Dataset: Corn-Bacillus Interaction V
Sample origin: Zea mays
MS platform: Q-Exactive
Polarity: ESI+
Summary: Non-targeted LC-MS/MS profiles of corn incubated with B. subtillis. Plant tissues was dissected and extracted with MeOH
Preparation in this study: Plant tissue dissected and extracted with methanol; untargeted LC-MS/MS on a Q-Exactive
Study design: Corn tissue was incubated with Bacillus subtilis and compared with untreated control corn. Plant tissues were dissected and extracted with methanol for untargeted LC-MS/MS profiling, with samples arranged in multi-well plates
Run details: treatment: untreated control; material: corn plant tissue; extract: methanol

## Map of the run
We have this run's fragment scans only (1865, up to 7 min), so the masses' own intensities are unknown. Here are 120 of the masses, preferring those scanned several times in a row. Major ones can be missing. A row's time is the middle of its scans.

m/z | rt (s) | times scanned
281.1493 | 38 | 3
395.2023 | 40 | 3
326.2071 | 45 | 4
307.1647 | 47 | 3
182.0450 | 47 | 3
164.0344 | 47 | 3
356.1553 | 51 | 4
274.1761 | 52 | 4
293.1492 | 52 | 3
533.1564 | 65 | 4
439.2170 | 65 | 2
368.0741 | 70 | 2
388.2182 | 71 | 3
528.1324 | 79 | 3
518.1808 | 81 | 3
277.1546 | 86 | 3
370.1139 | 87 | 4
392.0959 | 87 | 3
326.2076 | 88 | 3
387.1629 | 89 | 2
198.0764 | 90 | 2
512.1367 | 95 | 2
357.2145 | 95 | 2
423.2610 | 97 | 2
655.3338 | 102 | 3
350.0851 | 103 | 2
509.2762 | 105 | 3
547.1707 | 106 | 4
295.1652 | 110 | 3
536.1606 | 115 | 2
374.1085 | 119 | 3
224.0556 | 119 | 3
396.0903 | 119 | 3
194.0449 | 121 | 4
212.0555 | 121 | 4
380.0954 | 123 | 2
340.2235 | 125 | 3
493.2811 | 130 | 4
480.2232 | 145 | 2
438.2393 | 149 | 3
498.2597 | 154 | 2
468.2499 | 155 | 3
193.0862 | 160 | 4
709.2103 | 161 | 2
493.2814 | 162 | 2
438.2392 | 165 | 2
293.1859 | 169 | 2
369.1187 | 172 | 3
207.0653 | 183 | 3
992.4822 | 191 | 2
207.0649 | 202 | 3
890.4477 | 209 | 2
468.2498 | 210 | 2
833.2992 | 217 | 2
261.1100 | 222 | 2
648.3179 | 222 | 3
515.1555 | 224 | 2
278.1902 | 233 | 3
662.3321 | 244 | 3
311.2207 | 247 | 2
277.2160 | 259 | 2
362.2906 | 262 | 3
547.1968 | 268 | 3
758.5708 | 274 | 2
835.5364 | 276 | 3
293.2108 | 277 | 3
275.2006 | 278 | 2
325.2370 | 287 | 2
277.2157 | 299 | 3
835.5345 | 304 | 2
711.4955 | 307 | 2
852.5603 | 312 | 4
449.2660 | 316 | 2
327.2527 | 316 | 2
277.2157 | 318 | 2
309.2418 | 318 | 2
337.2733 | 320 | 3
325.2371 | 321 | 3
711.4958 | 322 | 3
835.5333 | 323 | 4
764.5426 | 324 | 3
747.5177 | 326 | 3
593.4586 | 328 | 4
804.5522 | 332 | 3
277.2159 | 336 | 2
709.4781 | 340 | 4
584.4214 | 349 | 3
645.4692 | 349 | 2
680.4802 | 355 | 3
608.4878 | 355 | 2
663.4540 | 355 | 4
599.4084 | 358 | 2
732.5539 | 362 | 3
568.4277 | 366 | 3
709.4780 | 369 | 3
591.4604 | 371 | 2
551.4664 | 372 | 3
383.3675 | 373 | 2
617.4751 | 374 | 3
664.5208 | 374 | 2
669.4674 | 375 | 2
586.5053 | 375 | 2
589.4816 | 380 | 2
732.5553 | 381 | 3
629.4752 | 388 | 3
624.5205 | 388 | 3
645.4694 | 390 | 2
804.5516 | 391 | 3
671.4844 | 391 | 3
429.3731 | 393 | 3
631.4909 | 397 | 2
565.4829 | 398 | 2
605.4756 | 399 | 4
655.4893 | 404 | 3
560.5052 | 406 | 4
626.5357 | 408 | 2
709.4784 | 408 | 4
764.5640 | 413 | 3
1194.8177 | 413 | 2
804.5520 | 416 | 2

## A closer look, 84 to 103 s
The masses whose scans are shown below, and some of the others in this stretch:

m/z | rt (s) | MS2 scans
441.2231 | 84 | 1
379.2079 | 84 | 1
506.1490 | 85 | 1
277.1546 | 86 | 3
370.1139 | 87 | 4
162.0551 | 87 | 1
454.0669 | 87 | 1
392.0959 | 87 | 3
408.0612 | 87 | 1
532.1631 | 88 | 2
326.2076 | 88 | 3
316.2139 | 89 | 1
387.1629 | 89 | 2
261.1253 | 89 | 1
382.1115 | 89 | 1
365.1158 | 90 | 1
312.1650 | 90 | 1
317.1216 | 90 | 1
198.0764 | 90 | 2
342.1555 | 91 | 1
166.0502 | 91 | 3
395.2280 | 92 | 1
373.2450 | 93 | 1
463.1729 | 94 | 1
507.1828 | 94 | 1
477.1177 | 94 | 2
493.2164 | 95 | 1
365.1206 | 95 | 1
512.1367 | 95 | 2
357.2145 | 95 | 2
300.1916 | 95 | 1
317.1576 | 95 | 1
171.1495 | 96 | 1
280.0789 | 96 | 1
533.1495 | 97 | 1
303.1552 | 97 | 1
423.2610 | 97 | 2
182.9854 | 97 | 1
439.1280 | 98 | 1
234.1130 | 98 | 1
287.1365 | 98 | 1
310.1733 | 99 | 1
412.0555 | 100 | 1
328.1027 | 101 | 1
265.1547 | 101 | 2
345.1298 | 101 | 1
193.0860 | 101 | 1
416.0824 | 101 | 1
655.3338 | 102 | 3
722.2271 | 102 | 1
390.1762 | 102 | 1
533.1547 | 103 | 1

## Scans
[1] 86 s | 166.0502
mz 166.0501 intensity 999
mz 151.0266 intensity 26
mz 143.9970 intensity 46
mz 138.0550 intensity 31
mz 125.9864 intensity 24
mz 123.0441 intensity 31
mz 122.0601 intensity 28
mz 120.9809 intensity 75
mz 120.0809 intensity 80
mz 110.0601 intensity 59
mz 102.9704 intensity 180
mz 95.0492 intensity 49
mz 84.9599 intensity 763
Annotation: Probably not a sample metabolite as such: calcium adduct ion, CaC2H12N3O3+.

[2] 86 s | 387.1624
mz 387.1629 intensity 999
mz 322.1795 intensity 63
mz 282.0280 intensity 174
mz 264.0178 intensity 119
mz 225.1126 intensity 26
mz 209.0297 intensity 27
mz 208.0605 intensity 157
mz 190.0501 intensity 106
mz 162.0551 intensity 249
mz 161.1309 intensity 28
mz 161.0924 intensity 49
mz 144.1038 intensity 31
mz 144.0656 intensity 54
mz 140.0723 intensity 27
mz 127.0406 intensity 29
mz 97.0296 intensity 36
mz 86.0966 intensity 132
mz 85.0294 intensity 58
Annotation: By mass alone: 161.0924 C6H13N2O3+, 144.0656 C6H10NO3+, 86.0966 C5H12N+. Commonly read as 86.0966 (leucine or isoleucine immonium), though other structures fit.

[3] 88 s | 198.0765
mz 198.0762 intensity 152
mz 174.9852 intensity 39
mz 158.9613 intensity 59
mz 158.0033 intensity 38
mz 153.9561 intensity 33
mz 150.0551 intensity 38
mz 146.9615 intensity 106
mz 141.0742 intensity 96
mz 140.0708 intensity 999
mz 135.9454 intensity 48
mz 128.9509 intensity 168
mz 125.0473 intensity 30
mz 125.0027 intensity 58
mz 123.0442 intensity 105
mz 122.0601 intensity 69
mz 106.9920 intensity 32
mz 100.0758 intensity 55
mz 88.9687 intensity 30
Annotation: C9H12NO4+; most likely C9H11NO4 as [M+H]+. No structure assigned. A better scan would help confirm this.
Possible structures for C9H11NO4 [M+H]+ (probability): 2-hydroxy-N-(2-hydroxy-4-methoxyphenyl)acetamide, COc1ccc(NC(=O)CO)c(O)c1: 0.15 | not listed: 0.85
Annotated peaks: 100.0758 = C5H10NO+ loss of C4H2O3 | 122.0601 = C7H8NO+ loss of C2H4O3 | 123.0442 = C7H7O2+ loss of C2H5NO2 | 140.0708 = C7H10NO2+ loss of C2H2O2 | 198.0762 = C9H12NO4+ (precursor)

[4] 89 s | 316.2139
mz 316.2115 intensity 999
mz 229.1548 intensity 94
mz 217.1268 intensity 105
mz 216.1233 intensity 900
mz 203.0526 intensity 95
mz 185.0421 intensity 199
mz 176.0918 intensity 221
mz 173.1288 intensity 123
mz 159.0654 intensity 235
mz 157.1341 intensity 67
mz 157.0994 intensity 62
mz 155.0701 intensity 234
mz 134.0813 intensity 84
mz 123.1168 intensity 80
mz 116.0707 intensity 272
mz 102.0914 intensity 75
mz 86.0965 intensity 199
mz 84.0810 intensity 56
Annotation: C16H30NO5+; most likely C16H29NO5 as [M+H]+. No structure assigned.
Possible structures for C16H29NO5 [M+H]+ (probability): COC(=O)CCC(=O)OCCN1C(C)(C)CC(O)CC1(C)C: 0.08 | C=C(CC(=O)OC)OOCCN1C(C)(C)CC(O)CC1(C)C: 0.03 | not listed: 0.89
Annotated peaks: 84.0810 = C5H10N+ | 86.0965 = C5H12N+ | 102.0914 = C5H12NO+ | 116.0707 = C5H10NO2+ | 123.1168 = C9H15+ | 134.0813 = C5H12NO3+ | 155.0701 = C8H11O3+ | 159.0654 = C7H11O4+ | 176.0918 = C7H14NO4+ | 216.1233 = C10H18NO4+ | 316.2115 = C16H30NO5+ (precursor)

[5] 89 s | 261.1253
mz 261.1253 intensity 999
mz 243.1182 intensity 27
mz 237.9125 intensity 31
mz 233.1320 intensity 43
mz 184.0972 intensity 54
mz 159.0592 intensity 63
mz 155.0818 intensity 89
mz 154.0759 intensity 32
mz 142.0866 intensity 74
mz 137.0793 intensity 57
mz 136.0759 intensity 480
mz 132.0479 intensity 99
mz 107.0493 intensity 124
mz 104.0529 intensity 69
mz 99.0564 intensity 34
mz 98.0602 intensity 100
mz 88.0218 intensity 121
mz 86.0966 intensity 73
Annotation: By mass alone: 155.0818 C7H11N2O2+, 142.0866 C7H12NO2+, 136.0759 C8H10NO+, 107.0493 C7H7O+, 98.0602 C5H8NO+, 86.0966 C5H12N+. Commonly read as 136.0759 (tyrosine immonium), 86.0966 (leucine or isoleucine immonium), though other structures fit.

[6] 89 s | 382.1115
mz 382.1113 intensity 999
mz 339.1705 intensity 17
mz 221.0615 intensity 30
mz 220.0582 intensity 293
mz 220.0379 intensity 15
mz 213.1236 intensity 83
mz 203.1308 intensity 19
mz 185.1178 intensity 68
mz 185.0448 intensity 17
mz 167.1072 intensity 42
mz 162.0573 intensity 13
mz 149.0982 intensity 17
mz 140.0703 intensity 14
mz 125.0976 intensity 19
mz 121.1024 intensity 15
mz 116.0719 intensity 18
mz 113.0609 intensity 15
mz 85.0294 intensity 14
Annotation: Precursor loses C6H10O5 to 220.0582. By mass alone: 167.1072 C10H15O2+.

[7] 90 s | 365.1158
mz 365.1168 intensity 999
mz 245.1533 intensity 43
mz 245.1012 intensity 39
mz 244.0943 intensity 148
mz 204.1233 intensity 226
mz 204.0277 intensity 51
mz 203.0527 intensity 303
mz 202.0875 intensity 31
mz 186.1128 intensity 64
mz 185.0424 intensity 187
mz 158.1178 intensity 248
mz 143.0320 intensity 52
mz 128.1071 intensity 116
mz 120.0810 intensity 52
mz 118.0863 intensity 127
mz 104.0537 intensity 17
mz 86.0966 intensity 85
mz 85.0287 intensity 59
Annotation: By mass alone: 158.1178 C8H16NO2+, 128.1071 C7H14NO+, 120.0810 C8H10N+, 118.0863 C5H12NO2+, 86.0966 C5H12N+, 85.0287 C4H5O2+. Commonly read as 120.0810 (phenylalanine immonium), 86.0966 (leucine or isoleucine immonium), though other structures fit.

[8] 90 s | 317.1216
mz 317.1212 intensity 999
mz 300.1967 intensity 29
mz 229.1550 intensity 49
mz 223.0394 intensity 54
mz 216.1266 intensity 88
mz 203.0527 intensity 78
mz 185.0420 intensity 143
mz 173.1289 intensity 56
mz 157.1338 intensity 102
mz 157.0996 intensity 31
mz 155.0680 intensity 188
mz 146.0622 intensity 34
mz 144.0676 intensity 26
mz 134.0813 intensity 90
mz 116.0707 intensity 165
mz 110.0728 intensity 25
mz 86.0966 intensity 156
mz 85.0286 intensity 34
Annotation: Precursor loses C6H10O5 to 155.0680. By mass alone: 134.0813 C5H12NO3+, 116.0707 C5H10NO2+, 86.0966 C5H12N+, 85.0286 C4H5O2+. Commonly read as 86.0966 (leucine or isoleucine immonium), though other structures fit.

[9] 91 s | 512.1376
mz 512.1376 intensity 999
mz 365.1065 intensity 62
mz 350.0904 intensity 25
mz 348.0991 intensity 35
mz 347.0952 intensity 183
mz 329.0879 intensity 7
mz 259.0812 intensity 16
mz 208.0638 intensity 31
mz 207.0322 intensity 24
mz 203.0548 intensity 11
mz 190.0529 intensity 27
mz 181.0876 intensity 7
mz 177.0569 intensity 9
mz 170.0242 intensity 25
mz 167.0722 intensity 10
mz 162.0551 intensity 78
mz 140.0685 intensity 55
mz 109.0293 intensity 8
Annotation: Tentative composition C20H27NNaO13+.
Annotated peaks: 109.0293 = C6H5O2+ | 140.0685 = C5H11NNaO2+ | 162.0551 = C9H8NO2+ | 203.0548 = C8H11O6+ | 259.0812 = C11H15O7+ | 347.0952 = C12H20NaO10+ | 512.1376 = C20H27NNaO13+ (precursor)

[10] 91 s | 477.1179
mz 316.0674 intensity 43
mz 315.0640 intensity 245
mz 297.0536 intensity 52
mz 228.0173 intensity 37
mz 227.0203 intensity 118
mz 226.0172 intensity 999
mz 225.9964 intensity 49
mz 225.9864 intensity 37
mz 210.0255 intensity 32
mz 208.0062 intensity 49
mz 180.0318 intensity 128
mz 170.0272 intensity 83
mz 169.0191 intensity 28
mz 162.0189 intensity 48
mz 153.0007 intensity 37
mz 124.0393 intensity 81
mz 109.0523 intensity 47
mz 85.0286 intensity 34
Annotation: C18H25N2O11S+; most likely C18H24N2O11S as [M+H]+. No structure assigned.
Annotated peaks: 124.0393 = C6H6NO2+ | 170.0272 = C7H8NO2S+ | 208.0062 = C9H6NO3S+ | 226.0172 = C9H8NO4S+ | 297.0536 = C12H13N2O5S+ | 315.0640 = C12H15N2O6S+

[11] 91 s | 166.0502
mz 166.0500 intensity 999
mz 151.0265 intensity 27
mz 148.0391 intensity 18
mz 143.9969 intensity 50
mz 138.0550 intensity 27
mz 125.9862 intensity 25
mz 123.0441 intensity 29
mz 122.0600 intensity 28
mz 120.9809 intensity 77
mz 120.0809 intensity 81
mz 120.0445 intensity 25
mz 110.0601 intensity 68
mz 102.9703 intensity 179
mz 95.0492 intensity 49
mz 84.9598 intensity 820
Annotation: Probably not a sample metabolite as such: calcium adduct ion, CaC2H12N3O3+.

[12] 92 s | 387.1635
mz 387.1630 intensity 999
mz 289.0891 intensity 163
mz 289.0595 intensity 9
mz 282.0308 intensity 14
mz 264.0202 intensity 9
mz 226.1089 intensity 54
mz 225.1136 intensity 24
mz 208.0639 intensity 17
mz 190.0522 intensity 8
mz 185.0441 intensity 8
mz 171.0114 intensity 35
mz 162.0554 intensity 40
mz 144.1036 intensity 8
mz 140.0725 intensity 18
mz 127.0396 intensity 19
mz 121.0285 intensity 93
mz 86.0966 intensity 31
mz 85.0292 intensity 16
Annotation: By mass alone: 127.0396 C6H7O3+, 86.0966 C5H12N+, 85.0292 C4H5O2+. Commonly read as 86.0966 (leucine or isoleucine immonium), though other structures fit.

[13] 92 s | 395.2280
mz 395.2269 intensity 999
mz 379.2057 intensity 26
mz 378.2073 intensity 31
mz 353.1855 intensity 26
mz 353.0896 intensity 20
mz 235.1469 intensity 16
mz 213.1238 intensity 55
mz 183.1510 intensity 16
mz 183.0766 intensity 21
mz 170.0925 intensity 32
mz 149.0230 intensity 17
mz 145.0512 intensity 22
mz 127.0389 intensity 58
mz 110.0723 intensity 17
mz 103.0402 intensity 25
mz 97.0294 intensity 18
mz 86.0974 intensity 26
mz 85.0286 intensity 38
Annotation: C17H32N4NaO5+; most likely C17H32N4O5 as [M+Na]+. No structure assigned. This ion alone may not settle the call.
Annotated peaks: 85.0286 = C4H5O2+ | 86.0974 = C5H12N+ | 97.0294 = C5H5O2+ | 127.0389 = C6H7O3+ | 145.0512 = C7H5N4+ | 149.0230 = C8H5O3+ | 170.0925 = C7H12N3O2+ | 183.0766 = C8H11N2O3+ | 213.1238 = C10H17N2O3+ | 395.2269 = C17H32N4NaO5+ (precursor)

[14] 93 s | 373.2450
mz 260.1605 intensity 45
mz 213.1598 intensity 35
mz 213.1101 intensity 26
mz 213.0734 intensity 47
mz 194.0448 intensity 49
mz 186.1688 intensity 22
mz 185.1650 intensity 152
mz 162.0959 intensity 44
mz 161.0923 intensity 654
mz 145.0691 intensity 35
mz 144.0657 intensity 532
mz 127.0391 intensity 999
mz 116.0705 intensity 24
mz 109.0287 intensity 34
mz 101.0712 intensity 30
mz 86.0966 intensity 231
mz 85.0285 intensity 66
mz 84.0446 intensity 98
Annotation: Appears at about the same time as scan 13, and together they fit one molecule, C17H32N4O5, as [M+Na]+ there and [M+H]+ here. So this ion is probably C17H33N4O5+.
Annotated peaks: 84.0446 = C4H6NO+ | 85.0285 = C4H5O2+ | 86.0966 = C5H12N+ | 127.0391 = C6H7O3+ | 144.0657 = C6H10NO3+ | 161.0923 = C6H13N2O3+ | 185.1650 = C10H21N2O+ | 194.0448 = C9H8NO4+ | 260.1605 = C11H22N3O4+

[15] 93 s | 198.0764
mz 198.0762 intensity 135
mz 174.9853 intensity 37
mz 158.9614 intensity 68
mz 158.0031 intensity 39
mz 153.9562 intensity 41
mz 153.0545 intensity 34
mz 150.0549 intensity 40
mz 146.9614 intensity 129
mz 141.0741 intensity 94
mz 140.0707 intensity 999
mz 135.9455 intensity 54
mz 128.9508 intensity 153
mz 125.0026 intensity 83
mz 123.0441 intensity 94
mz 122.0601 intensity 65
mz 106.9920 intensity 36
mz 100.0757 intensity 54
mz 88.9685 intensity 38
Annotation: C9H12NO4+; most likely C9H11NO4 as [M+H]+. No structure assigned. A better scan would help confirm this.
Annotated peaks: 100.0757 = C5H10NO+ loss of C4H2O3 | 122.0601 = C7H8NO+ loss of C2H4O3 | 123.0441 = C7H7O2+ loss of C2H5NO2 | 140.0707 = C7H10NO2+ loss of C2H2O2 | 150.0549 = C8H8NO2+ loss of CH4O2 | 198.0762 = C9H12NO4+ (precursor)

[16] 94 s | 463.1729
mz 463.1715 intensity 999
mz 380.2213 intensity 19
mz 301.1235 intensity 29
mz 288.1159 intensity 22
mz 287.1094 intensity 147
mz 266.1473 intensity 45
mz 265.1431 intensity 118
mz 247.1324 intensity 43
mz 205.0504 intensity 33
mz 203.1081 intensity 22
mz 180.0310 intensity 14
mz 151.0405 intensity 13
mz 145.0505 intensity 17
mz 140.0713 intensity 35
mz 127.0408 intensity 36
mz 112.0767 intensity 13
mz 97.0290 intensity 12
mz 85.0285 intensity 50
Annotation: By mass alone: 140.0713 C7H10NO2+, 97.0290 C5H5O2+, 85.0285 C4H5O2+.

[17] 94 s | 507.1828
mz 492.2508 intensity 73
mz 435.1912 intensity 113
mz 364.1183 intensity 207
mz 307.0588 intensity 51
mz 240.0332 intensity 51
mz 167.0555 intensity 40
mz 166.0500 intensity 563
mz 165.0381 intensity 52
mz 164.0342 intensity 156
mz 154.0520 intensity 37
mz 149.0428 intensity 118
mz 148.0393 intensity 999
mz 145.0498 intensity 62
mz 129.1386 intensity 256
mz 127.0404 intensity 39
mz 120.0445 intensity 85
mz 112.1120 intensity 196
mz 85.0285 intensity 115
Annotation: C20H31N2O13+; most likely C20H27NO13 as [M+NH4]+. No structure assigned.
Annotated peaks: 85.0285 = C4H5O2+ | 112.1120 = C7H14N+ | 120.0445 = C7H6NO+ | 129.1386 = C7H17N2+ | 145.0498 = C6H9O4+ | 148.0393 = C8H6NO2+ | 164.0342 = C8H6NO3+ | 166.0500 = C8H8NO3+

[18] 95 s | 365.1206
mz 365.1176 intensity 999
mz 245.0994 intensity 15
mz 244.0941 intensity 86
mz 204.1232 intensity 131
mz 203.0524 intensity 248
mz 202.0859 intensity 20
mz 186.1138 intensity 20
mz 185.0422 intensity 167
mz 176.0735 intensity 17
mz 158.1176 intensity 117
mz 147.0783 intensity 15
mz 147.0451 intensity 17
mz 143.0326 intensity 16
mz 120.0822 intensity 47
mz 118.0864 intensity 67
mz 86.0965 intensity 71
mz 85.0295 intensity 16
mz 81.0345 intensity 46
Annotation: By mass alone: 158.1176 C8H16NO2+, 118.0864 C5H12NO2+, 86.0965 C5H12N+. Commonly read as 86.0965 (leucine or isoleucine immonium), though other structures fit.

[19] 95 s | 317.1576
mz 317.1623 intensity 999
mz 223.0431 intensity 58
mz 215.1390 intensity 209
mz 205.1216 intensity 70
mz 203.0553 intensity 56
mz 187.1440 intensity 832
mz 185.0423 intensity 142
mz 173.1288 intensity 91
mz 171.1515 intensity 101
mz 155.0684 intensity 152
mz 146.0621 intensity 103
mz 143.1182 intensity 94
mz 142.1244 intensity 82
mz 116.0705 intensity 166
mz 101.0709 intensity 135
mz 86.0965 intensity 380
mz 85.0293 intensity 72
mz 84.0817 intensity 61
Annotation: By mass alone: 173.1288 C8H17N2O2+, 143.1182 C7H15N2O+, 116.0705 C5H10NO2+, 101.0709 C4H9N2O+, 86.0965 C5H12N+. Commonly read as 86.0965 (leucine or isoleucine immonium), though other structures fit.

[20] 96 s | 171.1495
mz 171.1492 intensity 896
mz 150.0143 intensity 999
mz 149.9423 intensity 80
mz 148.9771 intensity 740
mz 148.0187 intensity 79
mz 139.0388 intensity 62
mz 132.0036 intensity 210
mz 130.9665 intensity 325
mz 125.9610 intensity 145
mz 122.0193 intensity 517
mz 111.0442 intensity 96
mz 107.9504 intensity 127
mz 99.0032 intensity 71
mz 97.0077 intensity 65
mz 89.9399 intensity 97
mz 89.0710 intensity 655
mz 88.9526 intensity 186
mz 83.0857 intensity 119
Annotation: Tentative composition C9H19N2O+. This spectrum alone may not be enough to confirm it. Some main peaks are unassigned, so the spectrum may be mixed.

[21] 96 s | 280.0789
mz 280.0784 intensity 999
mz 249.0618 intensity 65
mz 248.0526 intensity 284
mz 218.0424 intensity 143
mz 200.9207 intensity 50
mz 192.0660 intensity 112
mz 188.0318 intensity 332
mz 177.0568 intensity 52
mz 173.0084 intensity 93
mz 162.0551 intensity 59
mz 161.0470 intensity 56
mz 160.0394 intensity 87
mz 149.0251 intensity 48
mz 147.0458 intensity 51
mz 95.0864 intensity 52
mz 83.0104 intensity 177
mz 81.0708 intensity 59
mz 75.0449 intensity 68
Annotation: Tentative composition C11H15NNaO6+. A better scan would help confirm this.
Annotated peaks: 75.0449 = C3H7O2+ | 81.0708 = C6H9+ | 83.0104 = C2H4NaO2+ | 95.0864 = C7H11+ | 160.0394 = C9H6NO2+ | 161.0470 = C9H7NO2+• | 162.0551 = C9H8NO2+ | 173.0084 = C6H5O6+ | 188.0318 = C8H7NNaO3+ loss of C3H8O3 | 192.0660 = C10H10NO3+ | 218.0424 = C9H9NNaO4+ loss of C2H6O2 | 248.0526 = C10H11NNaO5+ loss of CH4O | 249.0618 = C10H12NNaO5+• | 280.0784 = C11H15NNaO6+ (precursor)

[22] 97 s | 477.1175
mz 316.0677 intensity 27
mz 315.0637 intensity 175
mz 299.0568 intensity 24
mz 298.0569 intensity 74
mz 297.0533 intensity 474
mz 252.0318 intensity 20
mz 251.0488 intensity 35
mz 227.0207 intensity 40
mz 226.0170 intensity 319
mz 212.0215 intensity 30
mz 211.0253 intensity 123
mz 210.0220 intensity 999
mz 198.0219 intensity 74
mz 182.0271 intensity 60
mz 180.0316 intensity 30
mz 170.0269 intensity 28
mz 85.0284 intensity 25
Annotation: C18H25N2O11S+; most likely C18H24N2O11S as [M+H]+. No structure assigned.
Annotated peaks: 182.0271 = C8H8NO2S+ | 198.0219 = C8H8NO3S+ | 210.0220 = C9H8NO3S+ | 226.0170 = C9H8NO4S+ | 297.0533 = C12H13N2O5S+ | 315.0637 = C12H15N2O6S+

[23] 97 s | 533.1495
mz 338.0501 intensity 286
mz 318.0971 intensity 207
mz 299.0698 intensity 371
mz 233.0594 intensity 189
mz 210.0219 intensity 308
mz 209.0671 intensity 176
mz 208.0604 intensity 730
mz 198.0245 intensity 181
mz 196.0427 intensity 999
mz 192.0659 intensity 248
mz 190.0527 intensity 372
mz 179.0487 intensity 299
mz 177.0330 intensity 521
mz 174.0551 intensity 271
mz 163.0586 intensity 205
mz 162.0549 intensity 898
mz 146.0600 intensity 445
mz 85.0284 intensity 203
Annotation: By mass alone: 85.0284 C4H5O2+.

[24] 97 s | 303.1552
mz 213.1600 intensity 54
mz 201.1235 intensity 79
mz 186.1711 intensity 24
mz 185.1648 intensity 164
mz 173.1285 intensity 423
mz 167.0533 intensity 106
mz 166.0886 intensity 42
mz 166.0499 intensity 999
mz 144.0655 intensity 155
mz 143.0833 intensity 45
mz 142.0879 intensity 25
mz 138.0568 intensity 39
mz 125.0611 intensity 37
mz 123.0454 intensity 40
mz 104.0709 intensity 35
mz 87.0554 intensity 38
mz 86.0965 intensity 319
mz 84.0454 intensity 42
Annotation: C13H23N2O6+; most likely C13H19NO6 as [M+NH4]+. No structure assigned. A better scan would help confirm this.
Annotated peaks: 84.0454 = C4H6NO+ | 86.0965 = C5H12N+ | 144.0655 = C6H10NO3+ | 166.0499 = C8H8NO3+ | 173.1285 = C8H17N2O2+ | 185.1648 = C10H21N2O+ | 201.1235 = C9H17N2O3+ | 213.1600 = C11H21N2O2+ loss of C2H2O4

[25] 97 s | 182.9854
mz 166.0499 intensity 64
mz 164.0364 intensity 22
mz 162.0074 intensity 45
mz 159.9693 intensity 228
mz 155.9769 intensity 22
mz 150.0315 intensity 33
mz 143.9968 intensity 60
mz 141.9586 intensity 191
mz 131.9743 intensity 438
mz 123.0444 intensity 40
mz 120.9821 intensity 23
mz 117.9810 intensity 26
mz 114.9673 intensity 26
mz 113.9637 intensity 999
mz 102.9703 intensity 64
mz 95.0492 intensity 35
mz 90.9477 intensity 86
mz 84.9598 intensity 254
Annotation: Likely inorganic or metal-containing ion.

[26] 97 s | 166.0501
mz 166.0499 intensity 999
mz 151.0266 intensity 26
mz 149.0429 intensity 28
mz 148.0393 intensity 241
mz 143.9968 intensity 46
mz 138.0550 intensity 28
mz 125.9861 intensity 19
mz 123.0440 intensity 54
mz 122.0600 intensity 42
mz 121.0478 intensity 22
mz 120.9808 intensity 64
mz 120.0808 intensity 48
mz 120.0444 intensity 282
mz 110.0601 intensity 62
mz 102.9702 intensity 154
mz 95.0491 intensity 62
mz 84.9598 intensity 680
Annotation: Tentative composition C8H8NO3+.

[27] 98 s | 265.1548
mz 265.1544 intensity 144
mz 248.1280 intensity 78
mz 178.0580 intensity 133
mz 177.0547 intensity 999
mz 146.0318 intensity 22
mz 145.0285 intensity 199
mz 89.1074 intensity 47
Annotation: [M+H]+, C14H20N2O3, COc1cc(C=CC(=O)NCCCCN)ccc1O, Feruloylputrescine [level 2]. Compound class: Phenylpropanoids and polyketides > Cinnamic acids and derivatives.
Annotated peaks: 89.1074 = C4H13N2+ (piece *NCCCCN) | 145.0285 = C9H5O2+ | 177.0547 = C10H9O3+ feruloyl acylium | 248.1280 = C14H18NO3+ loss of NH3 | 265.1544 = C14H21N2O3+ (precursor)

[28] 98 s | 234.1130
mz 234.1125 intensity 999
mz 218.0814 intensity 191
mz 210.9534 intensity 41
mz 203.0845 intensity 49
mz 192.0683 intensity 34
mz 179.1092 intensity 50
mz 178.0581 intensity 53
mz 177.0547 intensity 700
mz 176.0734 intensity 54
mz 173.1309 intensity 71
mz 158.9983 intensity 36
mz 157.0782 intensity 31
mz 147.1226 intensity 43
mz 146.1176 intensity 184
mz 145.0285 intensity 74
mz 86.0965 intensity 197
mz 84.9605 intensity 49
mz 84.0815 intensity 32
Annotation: C13H16NO3+; most likely C13H15NO3 as [M+H]+. No structure assigned.
Annotated peaks: 84.0815 = C5H10N+ | 86.0965 = C5H12N+ | 145.0285 = C9H5O2+ loss of C4H11NO | 177.0547 = C10H9O3+ loss of C3H7N | 218.0814 = C12H12NO3+ loss of CH4 | 234.1125 = C13H16NO3+ (precursor)

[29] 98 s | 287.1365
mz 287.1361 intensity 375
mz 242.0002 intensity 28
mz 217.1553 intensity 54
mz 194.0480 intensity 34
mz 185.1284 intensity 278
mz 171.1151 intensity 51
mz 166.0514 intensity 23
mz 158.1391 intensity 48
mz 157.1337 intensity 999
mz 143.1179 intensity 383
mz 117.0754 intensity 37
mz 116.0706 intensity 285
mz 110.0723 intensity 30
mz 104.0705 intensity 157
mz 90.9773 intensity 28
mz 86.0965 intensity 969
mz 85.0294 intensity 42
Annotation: Appears at about the same time as scan 27, and together they fit one molecule, C14H20N2O3, as [M+H]+ there and [M+Na]+ here. Going by this scan only: [M+Na]+ of C14H20N2O3; best candidate, uncertain: Propacetamol, CCN(CC)CC(=O)Oc1ccc(NC(C)=O)cc1. A better scan would help confirm this.
Possible structures for C14H20N2O3 [M+Na]+ (probability): Propacetamol, CCN(CC)CC(=O)Oc1ccc(NC(C)=O)cc1: 0.54 | not listed: 0.46
Annotated peaks: 85.0294 = C4H5O2+ | 86.0965 = C5H12N+ | 104.0705 = C4H10NO2+ | 116.0706 = C5H10NO2+ | 143.1179 = C7H15N2O+ | 157.1337 = C8H17N2O+ | 185.1284 = C9H17N2O2+ | 287.1361 = C14H20N2NaO3+ (precursor)

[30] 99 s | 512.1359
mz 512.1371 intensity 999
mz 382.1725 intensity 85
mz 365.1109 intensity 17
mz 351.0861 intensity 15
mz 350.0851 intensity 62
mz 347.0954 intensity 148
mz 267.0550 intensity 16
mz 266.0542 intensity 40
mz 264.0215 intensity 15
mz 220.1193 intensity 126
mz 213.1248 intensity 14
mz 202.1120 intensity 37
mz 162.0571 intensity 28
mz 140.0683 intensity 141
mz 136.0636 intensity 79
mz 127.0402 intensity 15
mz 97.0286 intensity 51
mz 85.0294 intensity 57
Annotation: Elutes with scan 17, and together they fit one molecule, C20H27NO13, as [M+NH4]+ there and [M+Na]+ here. The ion is then C20H27NNaO13+.
Annotated peaks: 97.0286 = C5H5O2+ | 127.0402 = C7H6NNa+• | 140.0683 = C5H11NNaO2+ | 213.1248 = C13H18NaO+ | 347.0954 = C12H20NaO10+ | 350.0851 = C14H17NNaO8+ | 365.1109 = C17H19NO8+• | 512.1371 = C20H27NNaO13+ (precursor)

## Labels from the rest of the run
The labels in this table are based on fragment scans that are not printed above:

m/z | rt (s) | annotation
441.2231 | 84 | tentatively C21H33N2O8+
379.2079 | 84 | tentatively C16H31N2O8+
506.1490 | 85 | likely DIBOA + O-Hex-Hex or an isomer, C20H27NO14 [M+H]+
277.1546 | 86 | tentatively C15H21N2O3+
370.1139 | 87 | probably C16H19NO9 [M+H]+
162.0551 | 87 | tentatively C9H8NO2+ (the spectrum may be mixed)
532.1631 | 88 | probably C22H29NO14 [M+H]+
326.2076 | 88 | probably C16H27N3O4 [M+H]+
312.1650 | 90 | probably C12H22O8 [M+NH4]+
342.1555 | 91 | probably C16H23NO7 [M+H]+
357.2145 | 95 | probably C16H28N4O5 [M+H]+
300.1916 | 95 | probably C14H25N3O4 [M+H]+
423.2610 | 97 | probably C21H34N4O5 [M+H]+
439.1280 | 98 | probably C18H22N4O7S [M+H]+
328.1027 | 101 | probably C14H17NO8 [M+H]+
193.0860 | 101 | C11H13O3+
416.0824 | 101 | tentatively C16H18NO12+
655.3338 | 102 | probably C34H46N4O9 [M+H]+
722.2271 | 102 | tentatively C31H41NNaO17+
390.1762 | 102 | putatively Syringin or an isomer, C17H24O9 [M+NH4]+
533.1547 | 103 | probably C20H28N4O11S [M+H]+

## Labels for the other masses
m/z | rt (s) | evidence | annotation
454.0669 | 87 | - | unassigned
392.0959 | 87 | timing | probably [M+Na]+ of the molecule that gives 370.1139 (C16H19NO9)
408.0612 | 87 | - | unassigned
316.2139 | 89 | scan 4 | probably C16H29NO5 [M+H]+
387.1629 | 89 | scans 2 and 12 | unassigned
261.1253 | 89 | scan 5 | unassigned
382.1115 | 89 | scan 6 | unassigned
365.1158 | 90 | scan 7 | unassigned
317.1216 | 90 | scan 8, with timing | probably [M+Na]+ of the molecule that gives 312.1650 (C12H22O8)
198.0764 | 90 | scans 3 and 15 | probably C9H11NO4 [M+H]+
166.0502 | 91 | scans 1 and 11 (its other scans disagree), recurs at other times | probably a calcium adduct ion (perhaps background, or a peak's tail)
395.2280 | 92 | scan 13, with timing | probably [M+Na]+ of the molecule that gives 373.2450 (C17H32N4O5)
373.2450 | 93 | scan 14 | probably C17H32N4O5 [M+H]+
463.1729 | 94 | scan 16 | unassigned
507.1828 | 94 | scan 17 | probably C20H27NO13 [M+NH4]+
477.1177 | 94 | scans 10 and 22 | probably C18H24N2O11S [M+H]+
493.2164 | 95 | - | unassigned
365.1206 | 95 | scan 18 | unassigned
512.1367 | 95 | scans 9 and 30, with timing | probably [M+Na]+ of the molecule that gives 507.1828 (C20H27NO13)
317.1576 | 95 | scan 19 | unassigned
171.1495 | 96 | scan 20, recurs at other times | tentatively C9H19N2O+ (the spectrum may be mixed) (perhaps background, or a peak's tail)
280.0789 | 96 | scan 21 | tentatively C11H15NNaO6+
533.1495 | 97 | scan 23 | unassigned
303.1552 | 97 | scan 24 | probably C13H19NO6 [M+NH4]+
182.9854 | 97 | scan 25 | probably an inorganic or metal-containing ion
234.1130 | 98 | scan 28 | probably C13H15NO3 [M+H]+
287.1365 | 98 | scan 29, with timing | tentatively Propacetamol, C14H20N2O3 [M+Na]+, though it may just be [M+Na]+ of the molecule that gives 265.1547 (putatively Feruloylputrescine)
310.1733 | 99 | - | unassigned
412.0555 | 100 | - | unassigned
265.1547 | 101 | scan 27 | putatively Feruloylputrescine, C14H20N2O3 [M+H]+
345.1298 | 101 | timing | probably [M+NH4]+ of the molecule that gives 328.1027 (C14H17NO8)

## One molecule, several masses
- At 87 s, 2 masses probably come from one molecule, C16H19NO9: 370.1139 [M+H]+ and 392.0959 [M+Na]+.
- At 90 s, 2 masses probably come from one molecule, C12H22O8: 312.1650 [M+NH4]+ and 317.1216 [M+Na]+.
- At 93 s, 2 masses probably come from one molecule, C17H32N4O5: 373.2450 [M+H]+ and 395.2280 [M+Na]+.
- At 94 s, 2 masses probably come from one molecule, C20H27NO13: 507.1828 [M+NH4]+ and 512.1367 [M+Na]+.
- At 101 s, 2 masses probably come from one molecule, C14H17NO8: 328.1027 [M+H]+ and 345.1298 [M+NH4]+.